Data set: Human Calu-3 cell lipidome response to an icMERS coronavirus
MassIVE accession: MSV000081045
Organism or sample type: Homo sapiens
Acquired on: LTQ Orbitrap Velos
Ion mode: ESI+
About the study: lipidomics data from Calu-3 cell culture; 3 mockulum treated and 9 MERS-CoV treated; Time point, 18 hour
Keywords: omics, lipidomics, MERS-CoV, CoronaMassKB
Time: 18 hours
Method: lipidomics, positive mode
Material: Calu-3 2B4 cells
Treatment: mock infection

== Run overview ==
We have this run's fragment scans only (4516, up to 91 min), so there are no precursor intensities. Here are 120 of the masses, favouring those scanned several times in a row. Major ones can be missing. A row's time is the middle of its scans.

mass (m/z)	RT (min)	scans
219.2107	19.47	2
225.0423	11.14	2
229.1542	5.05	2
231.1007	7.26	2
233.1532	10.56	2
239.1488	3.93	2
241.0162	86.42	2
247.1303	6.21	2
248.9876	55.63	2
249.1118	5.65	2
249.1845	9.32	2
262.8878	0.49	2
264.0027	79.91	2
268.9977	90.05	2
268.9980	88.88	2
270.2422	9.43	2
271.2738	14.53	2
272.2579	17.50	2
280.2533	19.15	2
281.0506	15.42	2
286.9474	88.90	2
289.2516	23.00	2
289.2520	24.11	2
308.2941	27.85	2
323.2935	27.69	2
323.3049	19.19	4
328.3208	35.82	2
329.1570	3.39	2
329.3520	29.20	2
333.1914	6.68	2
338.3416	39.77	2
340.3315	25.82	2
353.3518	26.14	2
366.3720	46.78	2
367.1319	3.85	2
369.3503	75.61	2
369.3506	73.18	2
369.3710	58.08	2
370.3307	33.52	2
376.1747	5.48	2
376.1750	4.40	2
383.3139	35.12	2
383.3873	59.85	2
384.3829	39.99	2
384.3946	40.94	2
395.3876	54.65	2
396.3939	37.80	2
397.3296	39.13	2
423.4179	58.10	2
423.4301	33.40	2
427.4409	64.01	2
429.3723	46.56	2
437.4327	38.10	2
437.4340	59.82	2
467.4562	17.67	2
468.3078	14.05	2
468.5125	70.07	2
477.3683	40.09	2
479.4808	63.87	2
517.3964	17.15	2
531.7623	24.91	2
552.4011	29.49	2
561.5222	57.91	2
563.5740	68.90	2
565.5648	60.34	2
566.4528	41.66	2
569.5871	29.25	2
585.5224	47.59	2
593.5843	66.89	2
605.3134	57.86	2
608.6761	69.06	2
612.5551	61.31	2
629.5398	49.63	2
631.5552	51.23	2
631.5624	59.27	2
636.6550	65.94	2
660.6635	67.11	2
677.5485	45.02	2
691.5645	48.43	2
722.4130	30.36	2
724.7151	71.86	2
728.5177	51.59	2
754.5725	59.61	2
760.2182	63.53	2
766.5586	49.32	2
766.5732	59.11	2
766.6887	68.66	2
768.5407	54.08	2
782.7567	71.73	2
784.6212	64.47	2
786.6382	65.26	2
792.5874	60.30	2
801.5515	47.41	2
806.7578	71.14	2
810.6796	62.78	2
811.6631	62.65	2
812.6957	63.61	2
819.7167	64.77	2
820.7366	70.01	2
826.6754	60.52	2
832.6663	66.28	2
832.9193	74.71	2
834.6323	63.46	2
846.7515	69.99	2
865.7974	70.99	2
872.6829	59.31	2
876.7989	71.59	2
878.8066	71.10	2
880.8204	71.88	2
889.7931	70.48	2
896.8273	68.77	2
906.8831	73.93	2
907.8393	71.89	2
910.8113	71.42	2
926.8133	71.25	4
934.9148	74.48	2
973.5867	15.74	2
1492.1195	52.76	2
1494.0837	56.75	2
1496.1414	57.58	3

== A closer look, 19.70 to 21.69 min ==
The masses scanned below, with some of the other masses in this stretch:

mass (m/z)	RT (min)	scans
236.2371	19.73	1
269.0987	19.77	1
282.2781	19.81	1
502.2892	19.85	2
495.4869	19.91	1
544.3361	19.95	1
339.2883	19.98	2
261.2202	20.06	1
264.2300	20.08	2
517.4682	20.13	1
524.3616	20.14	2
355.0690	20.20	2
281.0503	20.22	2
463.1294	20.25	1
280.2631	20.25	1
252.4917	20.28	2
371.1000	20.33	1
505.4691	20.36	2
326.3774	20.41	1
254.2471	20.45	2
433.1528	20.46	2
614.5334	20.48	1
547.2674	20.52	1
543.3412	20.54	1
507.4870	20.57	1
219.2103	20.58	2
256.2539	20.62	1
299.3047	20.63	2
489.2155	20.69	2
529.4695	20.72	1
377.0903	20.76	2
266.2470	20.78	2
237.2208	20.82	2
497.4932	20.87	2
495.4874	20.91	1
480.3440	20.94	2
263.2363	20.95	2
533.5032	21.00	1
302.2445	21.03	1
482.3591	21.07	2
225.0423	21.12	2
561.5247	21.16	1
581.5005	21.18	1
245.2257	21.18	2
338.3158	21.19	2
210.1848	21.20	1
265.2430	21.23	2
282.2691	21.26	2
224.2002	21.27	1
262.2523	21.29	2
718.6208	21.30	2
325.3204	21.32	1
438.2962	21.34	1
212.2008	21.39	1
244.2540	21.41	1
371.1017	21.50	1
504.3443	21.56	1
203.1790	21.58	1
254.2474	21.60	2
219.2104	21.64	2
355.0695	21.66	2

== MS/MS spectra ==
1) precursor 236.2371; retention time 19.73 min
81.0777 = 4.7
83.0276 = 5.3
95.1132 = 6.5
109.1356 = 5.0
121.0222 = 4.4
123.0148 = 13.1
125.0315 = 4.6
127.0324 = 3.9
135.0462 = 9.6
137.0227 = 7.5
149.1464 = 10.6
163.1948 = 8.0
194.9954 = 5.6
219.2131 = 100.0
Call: Best ion formula, uncertain: C16H30N+. A better scan would help confirm this.

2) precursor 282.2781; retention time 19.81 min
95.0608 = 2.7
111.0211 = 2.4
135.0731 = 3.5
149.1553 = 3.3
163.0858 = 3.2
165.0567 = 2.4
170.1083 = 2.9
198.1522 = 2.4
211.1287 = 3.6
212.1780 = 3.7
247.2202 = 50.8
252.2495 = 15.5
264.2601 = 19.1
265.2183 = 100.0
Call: Best ion formula, uncertain: C18H36NO+.

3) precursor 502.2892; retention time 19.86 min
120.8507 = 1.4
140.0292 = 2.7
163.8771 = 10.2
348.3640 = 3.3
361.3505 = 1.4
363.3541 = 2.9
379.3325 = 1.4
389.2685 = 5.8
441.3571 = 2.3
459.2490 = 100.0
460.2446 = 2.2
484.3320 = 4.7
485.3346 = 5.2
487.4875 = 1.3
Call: Likely the lipid LPE 18:1 (C23H46NO7P, [M+Na]+). Confidence 0.74.
Fragment ions: 459.2490: C21H41NaO7P+ (loss of C2H5N)

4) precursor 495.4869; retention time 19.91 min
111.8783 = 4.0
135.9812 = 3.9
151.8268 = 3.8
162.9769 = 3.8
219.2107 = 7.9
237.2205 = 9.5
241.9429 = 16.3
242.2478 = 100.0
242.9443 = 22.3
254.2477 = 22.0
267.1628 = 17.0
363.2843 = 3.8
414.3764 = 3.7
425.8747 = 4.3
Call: Formula candidates: C31H63N2O2+ 0.43.

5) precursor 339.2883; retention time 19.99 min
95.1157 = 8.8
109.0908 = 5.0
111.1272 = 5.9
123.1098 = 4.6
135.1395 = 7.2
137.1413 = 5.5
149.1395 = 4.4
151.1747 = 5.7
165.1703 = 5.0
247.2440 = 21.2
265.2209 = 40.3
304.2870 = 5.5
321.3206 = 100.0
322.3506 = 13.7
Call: Ion formula C21H39O3+; adduct and structure open. A better scan would help confirm this.

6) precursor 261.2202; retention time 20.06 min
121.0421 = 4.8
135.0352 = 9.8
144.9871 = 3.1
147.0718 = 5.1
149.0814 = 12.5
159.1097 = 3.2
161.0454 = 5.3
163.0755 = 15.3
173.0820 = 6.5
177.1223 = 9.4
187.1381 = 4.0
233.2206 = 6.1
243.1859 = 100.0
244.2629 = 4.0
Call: Ion formula C18H29O+; adduct and structure open. A better scan would help confirm this. Much of the strong signal is not assigned to this ion.

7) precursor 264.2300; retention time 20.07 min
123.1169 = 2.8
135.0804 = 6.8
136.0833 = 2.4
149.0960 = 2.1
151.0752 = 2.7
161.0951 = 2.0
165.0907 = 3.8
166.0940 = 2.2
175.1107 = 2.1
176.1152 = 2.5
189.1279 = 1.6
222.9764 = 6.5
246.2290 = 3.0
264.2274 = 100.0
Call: No confident match or formula.

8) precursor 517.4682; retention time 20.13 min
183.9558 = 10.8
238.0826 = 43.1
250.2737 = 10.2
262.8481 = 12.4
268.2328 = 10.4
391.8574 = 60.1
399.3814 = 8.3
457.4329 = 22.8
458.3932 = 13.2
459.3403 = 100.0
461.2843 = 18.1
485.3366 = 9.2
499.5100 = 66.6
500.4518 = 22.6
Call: Best ion formula, uncertain: C31H62N2NaO2+. This ion alone may not settle the call.

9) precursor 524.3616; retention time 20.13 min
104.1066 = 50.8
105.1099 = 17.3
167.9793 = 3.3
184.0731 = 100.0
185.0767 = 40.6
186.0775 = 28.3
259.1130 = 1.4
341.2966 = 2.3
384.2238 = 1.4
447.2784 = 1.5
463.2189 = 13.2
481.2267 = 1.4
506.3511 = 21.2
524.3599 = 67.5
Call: Best ion formula, uncertain: C26H53NO7P+. What was isolated is the M+2 isotope of that ion. Confidence 0.62.

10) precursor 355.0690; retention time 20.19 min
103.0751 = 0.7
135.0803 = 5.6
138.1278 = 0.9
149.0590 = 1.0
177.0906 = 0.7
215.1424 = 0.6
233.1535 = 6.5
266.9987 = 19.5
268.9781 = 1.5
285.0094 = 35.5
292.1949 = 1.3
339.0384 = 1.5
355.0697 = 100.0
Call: Likely siloxane background ion. Confidence 0.95.

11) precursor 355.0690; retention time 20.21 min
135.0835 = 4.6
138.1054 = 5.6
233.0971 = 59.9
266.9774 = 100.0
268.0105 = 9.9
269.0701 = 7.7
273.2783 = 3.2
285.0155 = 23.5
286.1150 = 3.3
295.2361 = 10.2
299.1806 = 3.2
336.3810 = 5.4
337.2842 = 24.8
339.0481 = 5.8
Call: Likely siloxane background ion. A better scan would help confirm this. Confidence 0.93.

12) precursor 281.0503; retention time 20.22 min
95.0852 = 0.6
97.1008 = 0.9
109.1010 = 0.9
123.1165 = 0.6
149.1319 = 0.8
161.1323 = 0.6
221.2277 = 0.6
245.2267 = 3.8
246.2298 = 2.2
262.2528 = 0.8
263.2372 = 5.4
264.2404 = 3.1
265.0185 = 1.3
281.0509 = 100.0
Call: Unassigned.

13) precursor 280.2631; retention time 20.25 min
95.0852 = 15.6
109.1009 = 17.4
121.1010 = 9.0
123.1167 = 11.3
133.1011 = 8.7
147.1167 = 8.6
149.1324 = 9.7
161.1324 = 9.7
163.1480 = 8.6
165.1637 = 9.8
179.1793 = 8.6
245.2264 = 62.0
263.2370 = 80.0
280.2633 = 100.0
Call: Tentatively the lipid FA 18:2 amide (C18H33NO, [M+H]+). Confidence 0.60.
Fragment ions: 280.2633: C18H34NO+ (precursor); 263.2370: C18H31O+ (loss of NH3); 245.2264: C18H29+ (loss of H2O + NH3); 179.1793: C13H23+; 165.1637: C12H21+; 163.1480: C12H19+; 149.1324: C11H17+; 147.1167: C11H15+; 133.1011: C10H13+; 123.1167: C9H15+; 121.1010: C9H13+; 109.1009: C8H13+; 95.0852: C7H11+

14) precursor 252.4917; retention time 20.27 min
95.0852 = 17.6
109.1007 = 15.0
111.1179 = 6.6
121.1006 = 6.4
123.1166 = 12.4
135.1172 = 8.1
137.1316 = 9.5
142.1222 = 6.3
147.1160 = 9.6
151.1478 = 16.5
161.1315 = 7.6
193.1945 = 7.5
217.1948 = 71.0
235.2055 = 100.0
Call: Unassigned.

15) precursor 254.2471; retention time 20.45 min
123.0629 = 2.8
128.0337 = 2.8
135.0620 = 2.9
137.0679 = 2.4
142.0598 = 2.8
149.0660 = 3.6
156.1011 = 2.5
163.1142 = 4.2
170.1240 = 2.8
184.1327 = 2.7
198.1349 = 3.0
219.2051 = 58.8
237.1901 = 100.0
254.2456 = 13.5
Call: Best ion formula, uncertain: C16H32NO+. A better scan would help confirm this. Much of the strong signal is not assigned to this ion.

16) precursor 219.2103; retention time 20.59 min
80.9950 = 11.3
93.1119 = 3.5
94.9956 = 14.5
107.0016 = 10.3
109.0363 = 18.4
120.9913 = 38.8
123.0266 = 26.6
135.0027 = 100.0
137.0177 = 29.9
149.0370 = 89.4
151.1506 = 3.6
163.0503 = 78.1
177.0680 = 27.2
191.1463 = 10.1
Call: Ion formula C16H27+; adduct and structure open. A better scan would help confirm this. Much of the strong signal is not assigned to this ion.

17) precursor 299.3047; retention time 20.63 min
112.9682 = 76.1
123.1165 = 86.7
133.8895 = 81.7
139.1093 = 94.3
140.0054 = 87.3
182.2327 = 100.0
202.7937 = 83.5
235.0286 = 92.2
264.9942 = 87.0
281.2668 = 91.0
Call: Best ion formula, uncertain: C18H39N2O+. This ion alone may not settle the call.

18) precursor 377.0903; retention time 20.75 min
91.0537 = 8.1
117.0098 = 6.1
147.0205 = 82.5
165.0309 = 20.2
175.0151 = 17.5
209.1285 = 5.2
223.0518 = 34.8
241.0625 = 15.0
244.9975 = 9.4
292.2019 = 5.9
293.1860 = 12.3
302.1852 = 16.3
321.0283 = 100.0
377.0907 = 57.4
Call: Likely metal adduct ion. Confidence 0.66.

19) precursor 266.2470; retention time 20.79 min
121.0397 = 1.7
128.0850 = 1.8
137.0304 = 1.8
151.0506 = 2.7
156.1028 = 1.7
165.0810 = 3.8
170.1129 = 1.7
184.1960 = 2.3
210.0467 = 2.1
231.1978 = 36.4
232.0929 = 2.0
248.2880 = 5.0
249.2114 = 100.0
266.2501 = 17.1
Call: Ion formula C17H32NO+; adduct and structure open. A better scan would help confirm this. Much of the strong signal is not assigned to this ion.

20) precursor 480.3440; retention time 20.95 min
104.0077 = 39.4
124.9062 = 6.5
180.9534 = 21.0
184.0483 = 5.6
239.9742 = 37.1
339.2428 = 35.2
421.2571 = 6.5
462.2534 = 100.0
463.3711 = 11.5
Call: Ion formula C24H51NO6P+; adduct and structure open. A better scan would help confirm this.

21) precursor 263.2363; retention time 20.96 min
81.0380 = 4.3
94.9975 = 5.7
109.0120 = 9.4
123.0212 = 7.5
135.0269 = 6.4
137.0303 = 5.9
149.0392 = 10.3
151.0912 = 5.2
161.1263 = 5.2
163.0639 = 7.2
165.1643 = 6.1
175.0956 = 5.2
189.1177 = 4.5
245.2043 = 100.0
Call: Ion formula C18H31O+; adduct and structure open. A better scan would help confirm this. Much of the strong signal is not assigned to this ion.

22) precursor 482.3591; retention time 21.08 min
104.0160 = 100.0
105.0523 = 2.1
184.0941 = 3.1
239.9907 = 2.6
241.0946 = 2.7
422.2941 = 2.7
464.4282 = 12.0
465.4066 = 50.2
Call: Ion formula C24H53NO6P+; adduct and structure open. A better scan would help confirm this.

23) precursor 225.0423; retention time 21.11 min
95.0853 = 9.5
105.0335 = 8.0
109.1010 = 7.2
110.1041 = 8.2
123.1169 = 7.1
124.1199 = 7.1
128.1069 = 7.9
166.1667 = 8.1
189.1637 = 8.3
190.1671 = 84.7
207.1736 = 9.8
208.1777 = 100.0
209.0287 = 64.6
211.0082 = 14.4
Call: Unknown.

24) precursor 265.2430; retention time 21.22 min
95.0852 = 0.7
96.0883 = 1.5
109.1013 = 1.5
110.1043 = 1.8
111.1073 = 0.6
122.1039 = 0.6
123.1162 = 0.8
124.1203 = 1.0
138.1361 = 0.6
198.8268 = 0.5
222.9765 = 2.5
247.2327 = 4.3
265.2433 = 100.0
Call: Losses from the precursor: H2O to 247.2327.

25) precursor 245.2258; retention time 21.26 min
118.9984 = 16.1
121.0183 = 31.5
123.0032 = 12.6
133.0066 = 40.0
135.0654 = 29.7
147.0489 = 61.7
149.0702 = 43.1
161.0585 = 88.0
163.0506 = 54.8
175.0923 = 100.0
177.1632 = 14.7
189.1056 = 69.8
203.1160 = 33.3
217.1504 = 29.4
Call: Best ion formula, uncertain: C18H29+. This ion alone may not settle the call. Much of the strong signal is not assigned to this ion.

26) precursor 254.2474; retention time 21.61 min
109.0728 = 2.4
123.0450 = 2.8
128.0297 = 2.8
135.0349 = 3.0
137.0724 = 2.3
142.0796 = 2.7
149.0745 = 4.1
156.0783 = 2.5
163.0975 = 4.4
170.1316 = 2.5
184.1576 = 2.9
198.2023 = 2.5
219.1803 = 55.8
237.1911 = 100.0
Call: Ion formula C16H32NO+; adduct and structure open. A better scan would help confirm this. Much of the strong signal is not assigned to this ion.

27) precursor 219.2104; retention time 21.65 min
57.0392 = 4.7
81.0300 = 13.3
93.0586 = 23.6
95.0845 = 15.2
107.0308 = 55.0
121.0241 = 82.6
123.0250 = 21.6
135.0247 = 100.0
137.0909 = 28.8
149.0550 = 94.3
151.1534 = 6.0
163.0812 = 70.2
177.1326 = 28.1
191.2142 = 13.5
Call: Ion formula C16H27+; adduct and structure open. A better scan would help confirm this. Much of the strong signal is not assigned to this ion.

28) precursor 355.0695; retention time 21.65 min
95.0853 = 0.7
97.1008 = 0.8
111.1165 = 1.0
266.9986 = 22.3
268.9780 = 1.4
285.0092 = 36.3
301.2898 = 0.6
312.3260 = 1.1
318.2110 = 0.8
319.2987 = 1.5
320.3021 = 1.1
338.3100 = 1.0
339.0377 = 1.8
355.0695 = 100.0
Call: Likely siloxane background ion. Confidence 0.95.

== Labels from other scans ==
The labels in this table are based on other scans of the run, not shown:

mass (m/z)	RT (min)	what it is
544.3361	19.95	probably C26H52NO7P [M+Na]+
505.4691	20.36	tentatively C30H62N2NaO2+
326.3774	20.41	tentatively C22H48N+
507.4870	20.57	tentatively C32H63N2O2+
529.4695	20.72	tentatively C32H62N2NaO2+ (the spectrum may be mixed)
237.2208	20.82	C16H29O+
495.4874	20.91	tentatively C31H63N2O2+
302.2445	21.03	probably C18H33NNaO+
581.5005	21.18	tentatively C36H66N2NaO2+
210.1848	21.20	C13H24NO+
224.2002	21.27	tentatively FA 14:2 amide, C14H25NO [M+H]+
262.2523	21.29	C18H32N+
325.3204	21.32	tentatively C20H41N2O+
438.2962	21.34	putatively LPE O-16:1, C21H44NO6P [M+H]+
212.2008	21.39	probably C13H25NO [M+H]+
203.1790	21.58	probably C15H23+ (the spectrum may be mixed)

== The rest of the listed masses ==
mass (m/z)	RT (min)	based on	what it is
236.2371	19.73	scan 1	tentatively C16H30N+
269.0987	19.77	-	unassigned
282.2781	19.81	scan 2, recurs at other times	tentatively C18H36NO+ (perhaps background, or a peak's tail)
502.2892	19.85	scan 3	likely LPE 18:1, C23H46NO7P [M+Na]+
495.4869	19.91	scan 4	unassigned
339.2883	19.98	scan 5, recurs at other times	probably C21H39O3+ (perhaps background, or a peak's tail)
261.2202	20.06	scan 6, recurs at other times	probably C18H29O+ (the spectrum may be mixed) (perhaps background, or a peak's tail)
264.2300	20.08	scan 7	unassigned
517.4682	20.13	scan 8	tentatively C31H62N2NaO2+
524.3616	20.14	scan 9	perhaps an isotope peak of C26H53NO7P+
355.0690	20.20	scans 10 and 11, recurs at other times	probably a siloxane background ion (perhaps background, or a peak's tail)
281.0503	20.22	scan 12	unassigned
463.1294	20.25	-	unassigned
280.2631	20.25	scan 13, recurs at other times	tentatively FA 18:2 amide, C18H33NO [M+H]+ (perhaps background, or a peak's tail)
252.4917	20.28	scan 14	unassigned
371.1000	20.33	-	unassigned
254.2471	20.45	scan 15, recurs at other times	tentatively C16H32NO+ (the spectrum may be mixed) (perhaps background, or a peak's tail)
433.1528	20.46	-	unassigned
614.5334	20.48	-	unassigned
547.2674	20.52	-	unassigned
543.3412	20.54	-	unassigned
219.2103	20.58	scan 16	probably C16H27+ (the spectrum may be mixed)
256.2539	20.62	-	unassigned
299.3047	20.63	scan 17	tentatively C18H39N2O+
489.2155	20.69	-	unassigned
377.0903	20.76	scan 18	probably a metal adduct ion
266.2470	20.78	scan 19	probably C17H32NO+ (the spectrum may be mixed)
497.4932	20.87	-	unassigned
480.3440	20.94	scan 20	probably C24H51NO6P+
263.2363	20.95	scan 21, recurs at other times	probably C18H31O+ (the spectrum may be mixed) (perhaps background, or a peak's tail)
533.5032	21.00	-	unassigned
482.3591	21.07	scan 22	probably C24H53NO6P+
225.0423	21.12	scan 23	unassigned
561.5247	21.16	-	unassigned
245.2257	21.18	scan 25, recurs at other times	tentatively C18H29+ (the spectrum may be mixed) (perhaps background, or a peak's tail)
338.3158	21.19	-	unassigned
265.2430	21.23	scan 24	unassigned
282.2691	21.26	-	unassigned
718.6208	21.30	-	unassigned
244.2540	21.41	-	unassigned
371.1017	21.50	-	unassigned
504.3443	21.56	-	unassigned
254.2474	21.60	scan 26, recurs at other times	probably C16H32NO+ (the spectrum may be mixed) (perhaps background, or a peak's tail)
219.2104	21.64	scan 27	probably C16H27+ (the spectrum may be mixed)
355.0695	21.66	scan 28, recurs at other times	probably a siloxane background ion (perhaps background, or a peak's tail)